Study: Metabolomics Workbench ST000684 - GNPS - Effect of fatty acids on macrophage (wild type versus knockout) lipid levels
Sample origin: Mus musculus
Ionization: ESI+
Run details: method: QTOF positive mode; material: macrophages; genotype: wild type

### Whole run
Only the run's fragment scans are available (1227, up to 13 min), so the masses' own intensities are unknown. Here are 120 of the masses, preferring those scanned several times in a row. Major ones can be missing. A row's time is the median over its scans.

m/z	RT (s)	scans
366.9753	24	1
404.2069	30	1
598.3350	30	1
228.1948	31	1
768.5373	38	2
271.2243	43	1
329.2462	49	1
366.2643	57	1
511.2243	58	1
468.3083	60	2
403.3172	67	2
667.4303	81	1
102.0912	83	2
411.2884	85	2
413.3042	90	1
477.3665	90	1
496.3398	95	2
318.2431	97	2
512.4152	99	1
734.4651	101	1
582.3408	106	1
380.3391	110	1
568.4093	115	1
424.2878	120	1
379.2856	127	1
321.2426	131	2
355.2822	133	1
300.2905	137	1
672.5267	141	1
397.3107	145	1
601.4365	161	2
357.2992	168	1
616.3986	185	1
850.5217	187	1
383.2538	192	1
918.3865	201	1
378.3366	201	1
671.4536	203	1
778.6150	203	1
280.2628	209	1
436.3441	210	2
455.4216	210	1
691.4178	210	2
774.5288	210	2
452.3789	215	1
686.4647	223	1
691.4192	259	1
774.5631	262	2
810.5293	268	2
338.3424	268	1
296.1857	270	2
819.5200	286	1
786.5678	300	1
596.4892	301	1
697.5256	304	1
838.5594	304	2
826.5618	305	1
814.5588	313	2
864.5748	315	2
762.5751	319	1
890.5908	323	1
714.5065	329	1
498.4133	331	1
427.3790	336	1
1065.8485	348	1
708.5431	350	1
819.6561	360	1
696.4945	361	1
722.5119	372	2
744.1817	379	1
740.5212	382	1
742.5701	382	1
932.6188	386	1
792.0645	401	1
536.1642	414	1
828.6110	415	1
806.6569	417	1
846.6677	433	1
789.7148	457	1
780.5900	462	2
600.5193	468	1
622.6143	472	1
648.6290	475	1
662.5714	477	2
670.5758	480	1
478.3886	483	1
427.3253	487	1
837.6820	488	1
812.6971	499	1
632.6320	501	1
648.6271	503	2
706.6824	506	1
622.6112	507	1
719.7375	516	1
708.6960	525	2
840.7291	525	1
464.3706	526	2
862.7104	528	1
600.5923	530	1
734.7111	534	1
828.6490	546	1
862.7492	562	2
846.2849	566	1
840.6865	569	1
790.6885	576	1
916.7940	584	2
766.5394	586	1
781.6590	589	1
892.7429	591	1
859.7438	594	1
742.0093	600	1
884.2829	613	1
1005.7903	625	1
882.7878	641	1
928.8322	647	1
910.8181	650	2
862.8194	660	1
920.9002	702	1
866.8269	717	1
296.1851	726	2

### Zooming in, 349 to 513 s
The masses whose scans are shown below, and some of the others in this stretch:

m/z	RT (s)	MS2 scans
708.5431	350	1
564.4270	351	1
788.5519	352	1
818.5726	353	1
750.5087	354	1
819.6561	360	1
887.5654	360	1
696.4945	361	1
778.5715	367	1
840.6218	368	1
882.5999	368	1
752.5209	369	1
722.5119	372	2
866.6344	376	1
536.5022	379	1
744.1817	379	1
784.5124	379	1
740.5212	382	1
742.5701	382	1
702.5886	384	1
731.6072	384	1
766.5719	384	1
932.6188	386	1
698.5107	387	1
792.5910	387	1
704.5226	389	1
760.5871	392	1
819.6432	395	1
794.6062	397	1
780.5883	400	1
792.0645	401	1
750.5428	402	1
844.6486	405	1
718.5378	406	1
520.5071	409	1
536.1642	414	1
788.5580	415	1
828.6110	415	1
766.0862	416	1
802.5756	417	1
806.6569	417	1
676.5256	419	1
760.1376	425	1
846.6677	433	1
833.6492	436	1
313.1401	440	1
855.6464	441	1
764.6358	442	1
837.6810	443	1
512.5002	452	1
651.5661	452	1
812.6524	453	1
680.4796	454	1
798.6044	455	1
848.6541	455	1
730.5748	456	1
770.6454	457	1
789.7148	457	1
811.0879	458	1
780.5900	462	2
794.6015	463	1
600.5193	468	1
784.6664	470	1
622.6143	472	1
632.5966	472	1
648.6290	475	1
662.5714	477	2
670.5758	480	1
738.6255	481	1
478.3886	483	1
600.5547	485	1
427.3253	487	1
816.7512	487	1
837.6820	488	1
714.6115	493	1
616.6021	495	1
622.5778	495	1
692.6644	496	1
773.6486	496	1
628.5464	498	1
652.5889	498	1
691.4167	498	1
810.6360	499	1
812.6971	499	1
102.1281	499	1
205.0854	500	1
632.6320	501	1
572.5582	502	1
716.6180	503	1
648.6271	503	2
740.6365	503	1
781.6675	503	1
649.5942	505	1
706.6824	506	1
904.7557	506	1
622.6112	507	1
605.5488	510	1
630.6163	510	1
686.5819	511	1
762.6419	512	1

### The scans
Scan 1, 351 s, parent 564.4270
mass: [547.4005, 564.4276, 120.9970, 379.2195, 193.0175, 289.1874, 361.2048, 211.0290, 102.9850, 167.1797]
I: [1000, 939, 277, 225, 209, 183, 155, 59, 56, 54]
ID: Composition C30H62NO6S+; not identified further.
Annotated peaks: 102.9850 C3H3O2S+ | 167.1797 C12H23+ | 193.0175 C6H9O5S+ | 547.4005 C30H59O6S+ (loss of NH3) | 564.4276 C30H62NO6S+ (precursor)

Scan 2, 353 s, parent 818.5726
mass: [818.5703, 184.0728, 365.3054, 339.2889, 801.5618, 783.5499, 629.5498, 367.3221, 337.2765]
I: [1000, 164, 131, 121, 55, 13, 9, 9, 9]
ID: Level 4: C47H81NO8P+.
Annotated peaks: 184.0728 C5H15NO4P+ | 339.2889 C21H39O3+ | 365.3054 C23H41O3+ | 367.3221 C23H43O3+ | 629.5498 C41H73O4+ | 801.5618 C47H80NO7P+• | 818.5703 C47H81NO8P+ (precursor)

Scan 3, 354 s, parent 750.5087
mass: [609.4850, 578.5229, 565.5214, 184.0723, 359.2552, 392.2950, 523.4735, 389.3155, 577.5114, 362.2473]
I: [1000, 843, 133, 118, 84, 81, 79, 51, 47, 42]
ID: Composition C42H73NO8P+; not identified further. Likely class: Glycerophospholipids.
Annotated peaks: 184.0723 C5H15NO4P+ | 359.2552 C23H35O3+ | 389.3155 C22H46O3P+ | 523.4735 C33H63O4+

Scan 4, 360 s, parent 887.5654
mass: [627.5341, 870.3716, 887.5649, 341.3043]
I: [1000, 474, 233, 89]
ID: Ion C47H84O13P+, likely [M+H]+ of C47H83O13P; structure open. Likely class: Glycerophospholipids.
Annotated peaks: 341.3043 C21H41O3+ | 627.5341 C41H71O4+ | 887.5649 C47H84O13P+ (precursor)

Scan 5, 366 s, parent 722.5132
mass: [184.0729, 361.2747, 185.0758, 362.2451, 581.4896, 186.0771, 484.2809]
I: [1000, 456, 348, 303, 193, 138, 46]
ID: Composition C41H73NO7P+; not identified further. Likely class: Glycerophospholipids.
Annotated peaks: 184.0729 C5H15NO4P+ | 361.2747 C23H37O3+ | 484.2809 C25H43NO6P+

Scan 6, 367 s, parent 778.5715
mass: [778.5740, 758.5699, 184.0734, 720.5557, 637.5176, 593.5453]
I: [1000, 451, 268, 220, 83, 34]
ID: Formula only (level 4): ion C45H81NO7P+; adduct uncertain.
Annotated peaks: 184.0734 C5H15NO4P+ | 778.5740 C45H81NO7P+ (precursor)

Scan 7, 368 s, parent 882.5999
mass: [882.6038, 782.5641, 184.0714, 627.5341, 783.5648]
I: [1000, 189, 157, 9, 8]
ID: Level 3: PC 44:10 | C52H84NO8P | [M+H]+. Sum composition; the individual chains are not resolved.
Annotated peaks: 627.5341 C41H71O4+ | 882.6038 C52H85NO8P+ (precursor)

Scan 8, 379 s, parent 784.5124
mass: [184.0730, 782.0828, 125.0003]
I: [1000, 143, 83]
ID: Tentatively the lipid PC 34:5;O2 (C42H74NO10P, [M+H]+).
Annotated peaks: 125.0003 C2H6O4P+ | 184.0730 C5H15NO4P+

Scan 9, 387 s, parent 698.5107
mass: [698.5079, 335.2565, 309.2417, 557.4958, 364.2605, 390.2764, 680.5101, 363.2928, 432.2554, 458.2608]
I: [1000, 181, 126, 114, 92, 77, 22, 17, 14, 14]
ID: Ion C39H73NO7P+, likely [M+H]+ of C39H72NO7P; structure open. Likely class: Glycerophospholipids.
Annotated peaks: 309.2417 C19H33O3+ | 335.2565 C21H35O3+ | 390.2764 C20H41NO4P+ | 557.4958 C37H65O3+ | 698.5079 C39H73NO7P+ (precursor)

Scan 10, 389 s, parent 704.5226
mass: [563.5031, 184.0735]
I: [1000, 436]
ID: Composition C38H75NO8P+; not identified further. Likely class: Glycerophospholipids.
Annotated peaks: 184.0735 C5H15NO4P+ | 563.5031 C36H67O4+

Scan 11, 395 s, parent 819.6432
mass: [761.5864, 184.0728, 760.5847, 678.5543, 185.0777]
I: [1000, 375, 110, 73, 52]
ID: Tentatively the lipid SM 43:6;O2 (C48H87N2O6P, [M+H]+).
Annotated peaks: 184.0728 C5H15NO4P+ | 760.5847 C45H81N2O5P+• | 761.5864 C46H82O6P+ (loss of C2H6N2)

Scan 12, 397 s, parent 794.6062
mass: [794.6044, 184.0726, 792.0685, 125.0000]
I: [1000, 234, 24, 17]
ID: Lipid: PC O-38:5 (C46H84NO7P, [M+H]+). Only the total of carbons and double bonds is known.
Annotated peaks: 125.0000 C2H6O4P+ | 184.0726 C5H15NO4P+ | 794.6044 C46H85NO7P+ (precursor)

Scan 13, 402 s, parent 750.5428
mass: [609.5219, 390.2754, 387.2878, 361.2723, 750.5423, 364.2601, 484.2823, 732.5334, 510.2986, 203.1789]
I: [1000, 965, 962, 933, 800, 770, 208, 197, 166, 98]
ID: Composition C43H77NO7P+; not identified further. Likely class: Glycerophospholipids.
Annotated peaks: 203.1789 C15H23+ | 361.2723 C23H37O3+ | 364.2601 C18H39NO4P+ | 387.2878 C25H39O3+ | 390.2754 C20H41NO4P+ | 484.2823 C25H43NO6P+ | 510.2986 C27H45NO6P+ | 732.5334 C43H75NO6P+ (loss of H2O) | 750.5423 C43H77NO7P+ (precursor)

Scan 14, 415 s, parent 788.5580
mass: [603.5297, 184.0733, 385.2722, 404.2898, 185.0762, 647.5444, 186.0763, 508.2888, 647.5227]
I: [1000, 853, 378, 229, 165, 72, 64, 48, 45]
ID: Level 4: C46H79NO7P+.
Annotated peaks: 184.0733 C5H15NO4P+ | 404.2898 C21H43NO4P+

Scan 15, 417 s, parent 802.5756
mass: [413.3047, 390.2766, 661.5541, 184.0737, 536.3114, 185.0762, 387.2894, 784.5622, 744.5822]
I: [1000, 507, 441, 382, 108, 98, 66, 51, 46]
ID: Composition C47H81NO7P+; not identified further. Likely class: Glycerophospholipids.
Annotated peaks: 184.0737 C5H15NO4P+ | 387.2894 C25H39O3+ | 536.3114 C29H47NO6P+ | 661.5541 C45H73O3+ | 784.5622 C47H79NO6P+ (loss of H2O)

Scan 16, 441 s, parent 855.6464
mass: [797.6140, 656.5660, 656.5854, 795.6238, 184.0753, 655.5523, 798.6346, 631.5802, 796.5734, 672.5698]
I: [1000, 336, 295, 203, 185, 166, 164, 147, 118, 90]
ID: Losses from the precursor: C3H9N to 796.5734, C2H4O2 to 795.6238.

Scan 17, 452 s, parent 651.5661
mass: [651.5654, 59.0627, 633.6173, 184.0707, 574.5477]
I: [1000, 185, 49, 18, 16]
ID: Composition C42H76NaO3+; not identified further. Another ion of the same compound would help confirm this.

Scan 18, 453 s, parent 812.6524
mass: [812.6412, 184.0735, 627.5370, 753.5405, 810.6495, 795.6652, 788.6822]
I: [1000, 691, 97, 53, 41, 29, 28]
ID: Precursor ion composition C47H91NO7P+; no structure assigned.
Annotated peaks: 184.0735 C5H15NO4P+

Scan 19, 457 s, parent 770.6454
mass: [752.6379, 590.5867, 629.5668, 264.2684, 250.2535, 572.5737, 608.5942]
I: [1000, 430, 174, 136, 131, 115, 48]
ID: Ion C45H88NO8+, likely [M+H]+ of C45H87NO8; structure open. Likely class: Sphingolipids.
Annotated peaks: 250.2535 C17H32N+ | 264.2684 C18H34N+ | 572.5737 C39H74NO+ | 590.5867 C39H76NO2+ | 608.5942 C39H78NO3+ | 629.5668 C38H77O6+ | 752.6379 C45H86NO7+ (loss of H2O)

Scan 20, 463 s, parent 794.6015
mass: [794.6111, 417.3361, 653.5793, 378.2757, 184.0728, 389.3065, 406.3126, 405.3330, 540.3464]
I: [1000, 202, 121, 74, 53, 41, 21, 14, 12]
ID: Composition C46H85NO7P+; not identified further. Likely class: Glycerophospholipids.
Annotated peaks: 184.0728 C5H15NO4P+ | 378.2757 C19H41NO4P+ | 389.3065 C25H41O3+ | 405.3330 C26H45O3+ | 406.3126 C28H40NO+ | 417.3361 C27H45O3+ | 540.3464 C29H51NO6P+ | 794.6111 C46H85NO7P+ (precursor)

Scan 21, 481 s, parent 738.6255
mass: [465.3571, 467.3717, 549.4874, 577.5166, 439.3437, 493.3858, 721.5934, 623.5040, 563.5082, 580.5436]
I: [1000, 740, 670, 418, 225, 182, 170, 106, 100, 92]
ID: Tentative composition C44H84NO7+.
Annotated peaks: 439.3437 C26H47O5+ | 465.3571 C28H49O5+ | 467.3717 C28H51O5+ | 493.3858 C30H53O5+ | 549.4874 C35H65O4+ | 577.5166 C37H69O4+ | 721.5934 C44H81O7+ (loss of NH3)

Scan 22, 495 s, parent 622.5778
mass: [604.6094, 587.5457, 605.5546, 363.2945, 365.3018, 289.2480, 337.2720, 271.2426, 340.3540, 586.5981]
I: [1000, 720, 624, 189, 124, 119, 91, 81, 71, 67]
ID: Composition C39H76NO4+; not identified further. A better scan would help confirm this.

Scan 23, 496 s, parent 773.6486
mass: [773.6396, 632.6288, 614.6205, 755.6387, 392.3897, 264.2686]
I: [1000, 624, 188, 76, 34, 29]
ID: Losses from the precursor: H2O to 755.6387, C2H8NO4P to 632.6288.

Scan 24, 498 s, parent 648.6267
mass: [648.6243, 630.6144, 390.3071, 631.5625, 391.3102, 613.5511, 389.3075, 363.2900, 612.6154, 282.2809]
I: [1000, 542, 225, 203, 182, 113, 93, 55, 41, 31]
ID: Ion C42H82NO3+, likely [M+H]+ of C42H81NO3; structure open.

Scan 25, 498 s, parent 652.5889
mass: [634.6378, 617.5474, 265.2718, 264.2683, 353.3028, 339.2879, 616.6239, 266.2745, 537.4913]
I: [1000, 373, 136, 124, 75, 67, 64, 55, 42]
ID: Composition C40H78NO5+; not identified further. A better scan would help confirm this.

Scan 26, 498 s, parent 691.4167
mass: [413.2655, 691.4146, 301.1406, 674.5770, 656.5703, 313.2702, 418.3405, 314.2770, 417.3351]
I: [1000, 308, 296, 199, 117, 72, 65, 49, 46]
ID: Ion C40H60NaO8+, likely [M+Na]+ of C40H60O8; structure open.
Ranked candidates for C40H60O8 [M+Na]+: CCC(C)C(=O)c1c(O)c(CC=C(C)C)c(O)c(C(CCCCC(C)C)c2c(O)c(CC=C(C)C)c(O)c(C(O)C(C)CC)c2O)c1O (in silico) (0.18) | something else (0.82)
Annotated peaks: 301.1406 C16H22NaO4+ | 691.4146 C40H60NaO8+ (precursor)

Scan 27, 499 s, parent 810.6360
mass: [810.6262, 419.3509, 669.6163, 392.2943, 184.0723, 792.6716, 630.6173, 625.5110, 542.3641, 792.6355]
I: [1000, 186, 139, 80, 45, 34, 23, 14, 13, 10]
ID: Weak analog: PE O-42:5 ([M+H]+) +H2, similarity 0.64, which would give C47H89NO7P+. Losses from the precursor: C2H8NO4P to 669.6163.

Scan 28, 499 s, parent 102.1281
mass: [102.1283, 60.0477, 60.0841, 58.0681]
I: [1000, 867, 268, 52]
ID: Tentative composition C6H16N+. Some main peaks are unassigned, so the spectrum may be mixed.

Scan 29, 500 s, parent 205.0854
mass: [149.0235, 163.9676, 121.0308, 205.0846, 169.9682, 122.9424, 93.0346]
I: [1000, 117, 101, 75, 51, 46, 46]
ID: Likely Monobutyl phthalate, CCCCOC(=O)c1ccccc1C(=O)O or a close isomer (C12H14O4, [M+H-H2O]+). Likely class: Benzene and substituted derivatives.
Ranked candidates for C12H14O4 [M+H-H2O]+: Monobutyl phthalate, CCCCOC(=O)c1ccccc1C(=O)O (0.40) | something else (0.60)
Annotated peaks: 93.0346 C6H5O+ | 149.0235 C8H5O3+ (loss of C4H8) | 205.0846 C12H13O3+ (precursor)

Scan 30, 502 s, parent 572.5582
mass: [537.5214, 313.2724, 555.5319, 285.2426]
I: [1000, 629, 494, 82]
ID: Tentative composition C35H74NO4+.
Annotated peaks: 285.2426 C17H33O3+ | 313.2724 C19H37O3+ | 537.5214 C35H69O3+ (loss of H2O + NH3) | 555.5319 C35H71O4+ (loss of NH3)

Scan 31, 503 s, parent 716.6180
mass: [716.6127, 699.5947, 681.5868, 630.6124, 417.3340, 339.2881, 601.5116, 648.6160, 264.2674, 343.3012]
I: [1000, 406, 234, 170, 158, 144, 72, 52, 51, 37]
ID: [M+NH4]+ of DG 18:1_24:4, C45H78O5 (rule-based lipid annotation).
Annotated peaks: 264.2674 C18H34N+ | 339.2881 C21H39O3+ | 343.3012 C24H39O+ | 417.3340 C27H45O3+ | 699.5947 C45H79O5+ (loss of NH3) | 716.6127 C45H82NO5+ (precursor)

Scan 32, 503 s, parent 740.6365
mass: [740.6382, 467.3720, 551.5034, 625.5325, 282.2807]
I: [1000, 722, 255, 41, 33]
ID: Tentative composition C44H86NO7+.
Annotated peaks: 282.2807 C18H36NO+ | 467.3720 C28H51O5+ | 551.5034 C35H67O4+ | 740.6382 C44H86NO7+ (precursor)

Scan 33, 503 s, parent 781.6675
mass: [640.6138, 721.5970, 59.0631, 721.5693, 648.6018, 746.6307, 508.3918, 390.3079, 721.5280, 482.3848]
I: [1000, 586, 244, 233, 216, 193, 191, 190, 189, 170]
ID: Tentative composition C46H89N2O7+. Another ion of the same compound would help confirm this.
Annotated peaks: 482.3848 C28H52NO5+ | 721.5970 C44H81O7+ (loss of C2H8N2) | 746.6307 C46H84NO6+ (loss of H2O + NH3)

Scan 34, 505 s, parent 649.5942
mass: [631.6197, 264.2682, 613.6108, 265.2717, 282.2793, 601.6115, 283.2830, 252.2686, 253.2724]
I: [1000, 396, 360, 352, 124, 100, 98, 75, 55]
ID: Tentative composition C41H78NO4+. What was isolated is the M+1 isotope of that ion.

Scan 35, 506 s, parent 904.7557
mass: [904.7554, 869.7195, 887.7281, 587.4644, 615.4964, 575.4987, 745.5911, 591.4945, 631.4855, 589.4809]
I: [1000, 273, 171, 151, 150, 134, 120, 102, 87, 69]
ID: Tentative composition C55H102NO8+.
Annotated peaks: 575.4987 C37H67O4+ | 587.4644 C37H63O5+ | 589.4809 C37H65O5+ | 591.4945 C37H67O5+ | 615.4964 C39H67O5+ | 869.7195 C55H97O7+ (loss of H2O + NH3) | 887.7281 C55H99O8+ (loss of NH3) | 904.7554 C55H102NO8+ (precursor)

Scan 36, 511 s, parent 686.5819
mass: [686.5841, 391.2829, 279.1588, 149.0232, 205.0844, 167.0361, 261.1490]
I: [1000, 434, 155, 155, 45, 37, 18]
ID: Probably Cer 42:2;O2, C42H81NO3, as [M+K]+. Another ion of the same compound would help confirm this.

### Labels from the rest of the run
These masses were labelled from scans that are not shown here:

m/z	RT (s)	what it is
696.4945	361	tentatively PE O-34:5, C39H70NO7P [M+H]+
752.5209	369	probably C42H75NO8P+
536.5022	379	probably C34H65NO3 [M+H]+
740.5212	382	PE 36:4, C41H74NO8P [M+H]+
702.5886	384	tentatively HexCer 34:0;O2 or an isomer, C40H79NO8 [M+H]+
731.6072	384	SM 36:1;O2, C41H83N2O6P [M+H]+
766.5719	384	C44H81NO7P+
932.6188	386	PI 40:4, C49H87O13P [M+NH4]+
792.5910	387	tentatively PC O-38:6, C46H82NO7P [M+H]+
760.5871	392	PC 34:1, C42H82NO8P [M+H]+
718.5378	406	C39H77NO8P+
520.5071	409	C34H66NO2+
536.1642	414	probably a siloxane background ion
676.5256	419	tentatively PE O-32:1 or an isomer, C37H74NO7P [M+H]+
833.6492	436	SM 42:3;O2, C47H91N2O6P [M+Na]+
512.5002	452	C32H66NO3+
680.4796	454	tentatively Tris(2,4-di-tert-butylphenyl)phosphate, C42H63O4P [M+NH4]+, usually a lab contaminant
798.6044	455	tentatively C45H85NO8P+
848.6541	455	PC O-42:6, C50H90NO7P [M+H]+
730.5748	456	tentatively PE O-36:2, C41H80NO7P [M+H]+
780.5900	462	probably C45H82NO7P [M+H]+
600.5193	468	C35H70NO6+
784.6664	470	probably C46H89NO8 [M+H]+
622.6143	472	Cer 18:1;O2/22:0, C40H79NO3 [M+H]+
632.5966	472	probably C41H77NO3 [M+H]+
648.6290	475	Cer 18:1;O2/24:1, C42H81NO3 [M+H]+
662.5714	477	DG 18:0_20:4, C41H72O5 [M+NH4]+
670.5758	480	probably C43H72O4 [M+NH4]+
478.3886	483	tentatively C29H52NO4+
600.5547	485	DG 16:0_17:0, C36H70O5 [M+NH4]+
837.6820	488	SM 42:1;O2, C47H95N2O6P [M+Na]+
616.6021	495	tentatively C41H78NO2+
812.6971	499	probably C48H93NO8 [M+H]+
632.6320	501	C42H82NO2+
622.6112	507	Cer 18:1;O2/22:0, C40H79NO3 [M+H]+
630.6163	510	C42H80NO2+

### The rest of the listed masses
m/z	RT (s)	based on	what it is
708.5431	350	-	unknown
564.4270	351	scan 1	C30H62NO6S+
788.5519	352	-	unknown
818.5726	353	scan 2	C47H81NO8P+
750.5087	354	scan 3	C42H73NO8P+
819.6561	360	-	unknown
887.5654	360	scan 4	probably C47H83O13P [M+H]+
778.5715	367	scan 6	C45H81NO7P+
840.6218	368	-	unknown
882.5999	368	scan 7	PC 44:10, C52H84NO8P [M+H]+
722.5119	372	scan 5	C41H73NO7P+
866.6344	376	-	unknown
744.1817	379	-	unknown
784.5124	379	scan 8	tentatively PC 34:5;O2, C42H74NO10P [M+H]+
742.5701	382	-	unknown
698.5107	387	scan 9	probably C39H72NO7P [M+H]+
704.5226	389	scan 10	C38H75NO8P+
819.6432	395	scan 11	tentatively SM 43:6;O2, C48H87N2O6P [M+H]+
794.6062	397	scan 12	PC O-38:5, C46H84NO7P [M+H]+
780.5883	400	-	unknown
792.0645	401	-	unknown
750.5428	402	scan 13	C43H77NO7P+
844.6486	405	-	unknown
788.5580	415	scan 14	C46H79NO7P+
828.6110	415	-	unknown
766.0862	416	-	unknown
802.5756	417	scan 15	C47H81NO7P+
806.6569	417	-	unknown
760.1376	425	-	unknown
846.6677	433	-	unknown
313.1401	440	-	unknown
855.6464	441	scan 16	unknown
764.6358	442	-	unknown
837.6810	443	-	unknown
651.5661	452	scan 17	probably C42H76NaO3+
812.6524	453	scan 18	C47H91NO7P+
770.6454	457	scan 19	probably C45H87NO8 [M+H]+
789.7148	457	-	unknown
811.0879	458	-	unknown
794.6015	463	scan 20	C46H85NO7P+
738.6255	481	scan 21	tentatively C44H84NO7+
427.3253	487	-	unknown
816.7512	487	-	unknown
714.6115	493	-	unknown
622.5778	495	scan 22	probably C39H76NO4+
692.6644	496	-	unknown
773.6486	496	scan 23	unknown
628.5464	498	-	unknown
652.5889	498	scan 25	probably C40H78NO5+
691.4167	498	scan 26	probably C40H60O8 [M+Na]+
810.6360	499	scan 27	unknown
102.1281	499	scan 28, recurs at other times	tentatively C6H16N+ (the spectrum may be mixed) (perhaps background, or a peak's tail)
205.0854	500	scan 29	likely Monobutyl phthalate or an isomer, C12H14O4 [M+H-H2O]+, usually a lab contaminant
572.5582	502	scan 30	tentatively C35H74NO4+
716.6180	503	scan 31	DG 18:1_24:4, C45H78O5 [M+NH4]+
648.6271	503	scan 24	probably C42H81NO3 [M+H]+
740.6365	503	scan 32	tentatively C44H86NO7+
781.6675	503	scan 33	tentatively C46H89N2O7+
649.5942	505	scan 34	perhaps an isotope peak of C41H78NO4+
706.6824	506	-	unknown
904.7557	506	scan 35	tentatively C55H102NO8+
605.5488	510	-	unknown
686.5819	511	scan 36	likely Cer 42:2;O2, C42H81NO3 [M+K]+
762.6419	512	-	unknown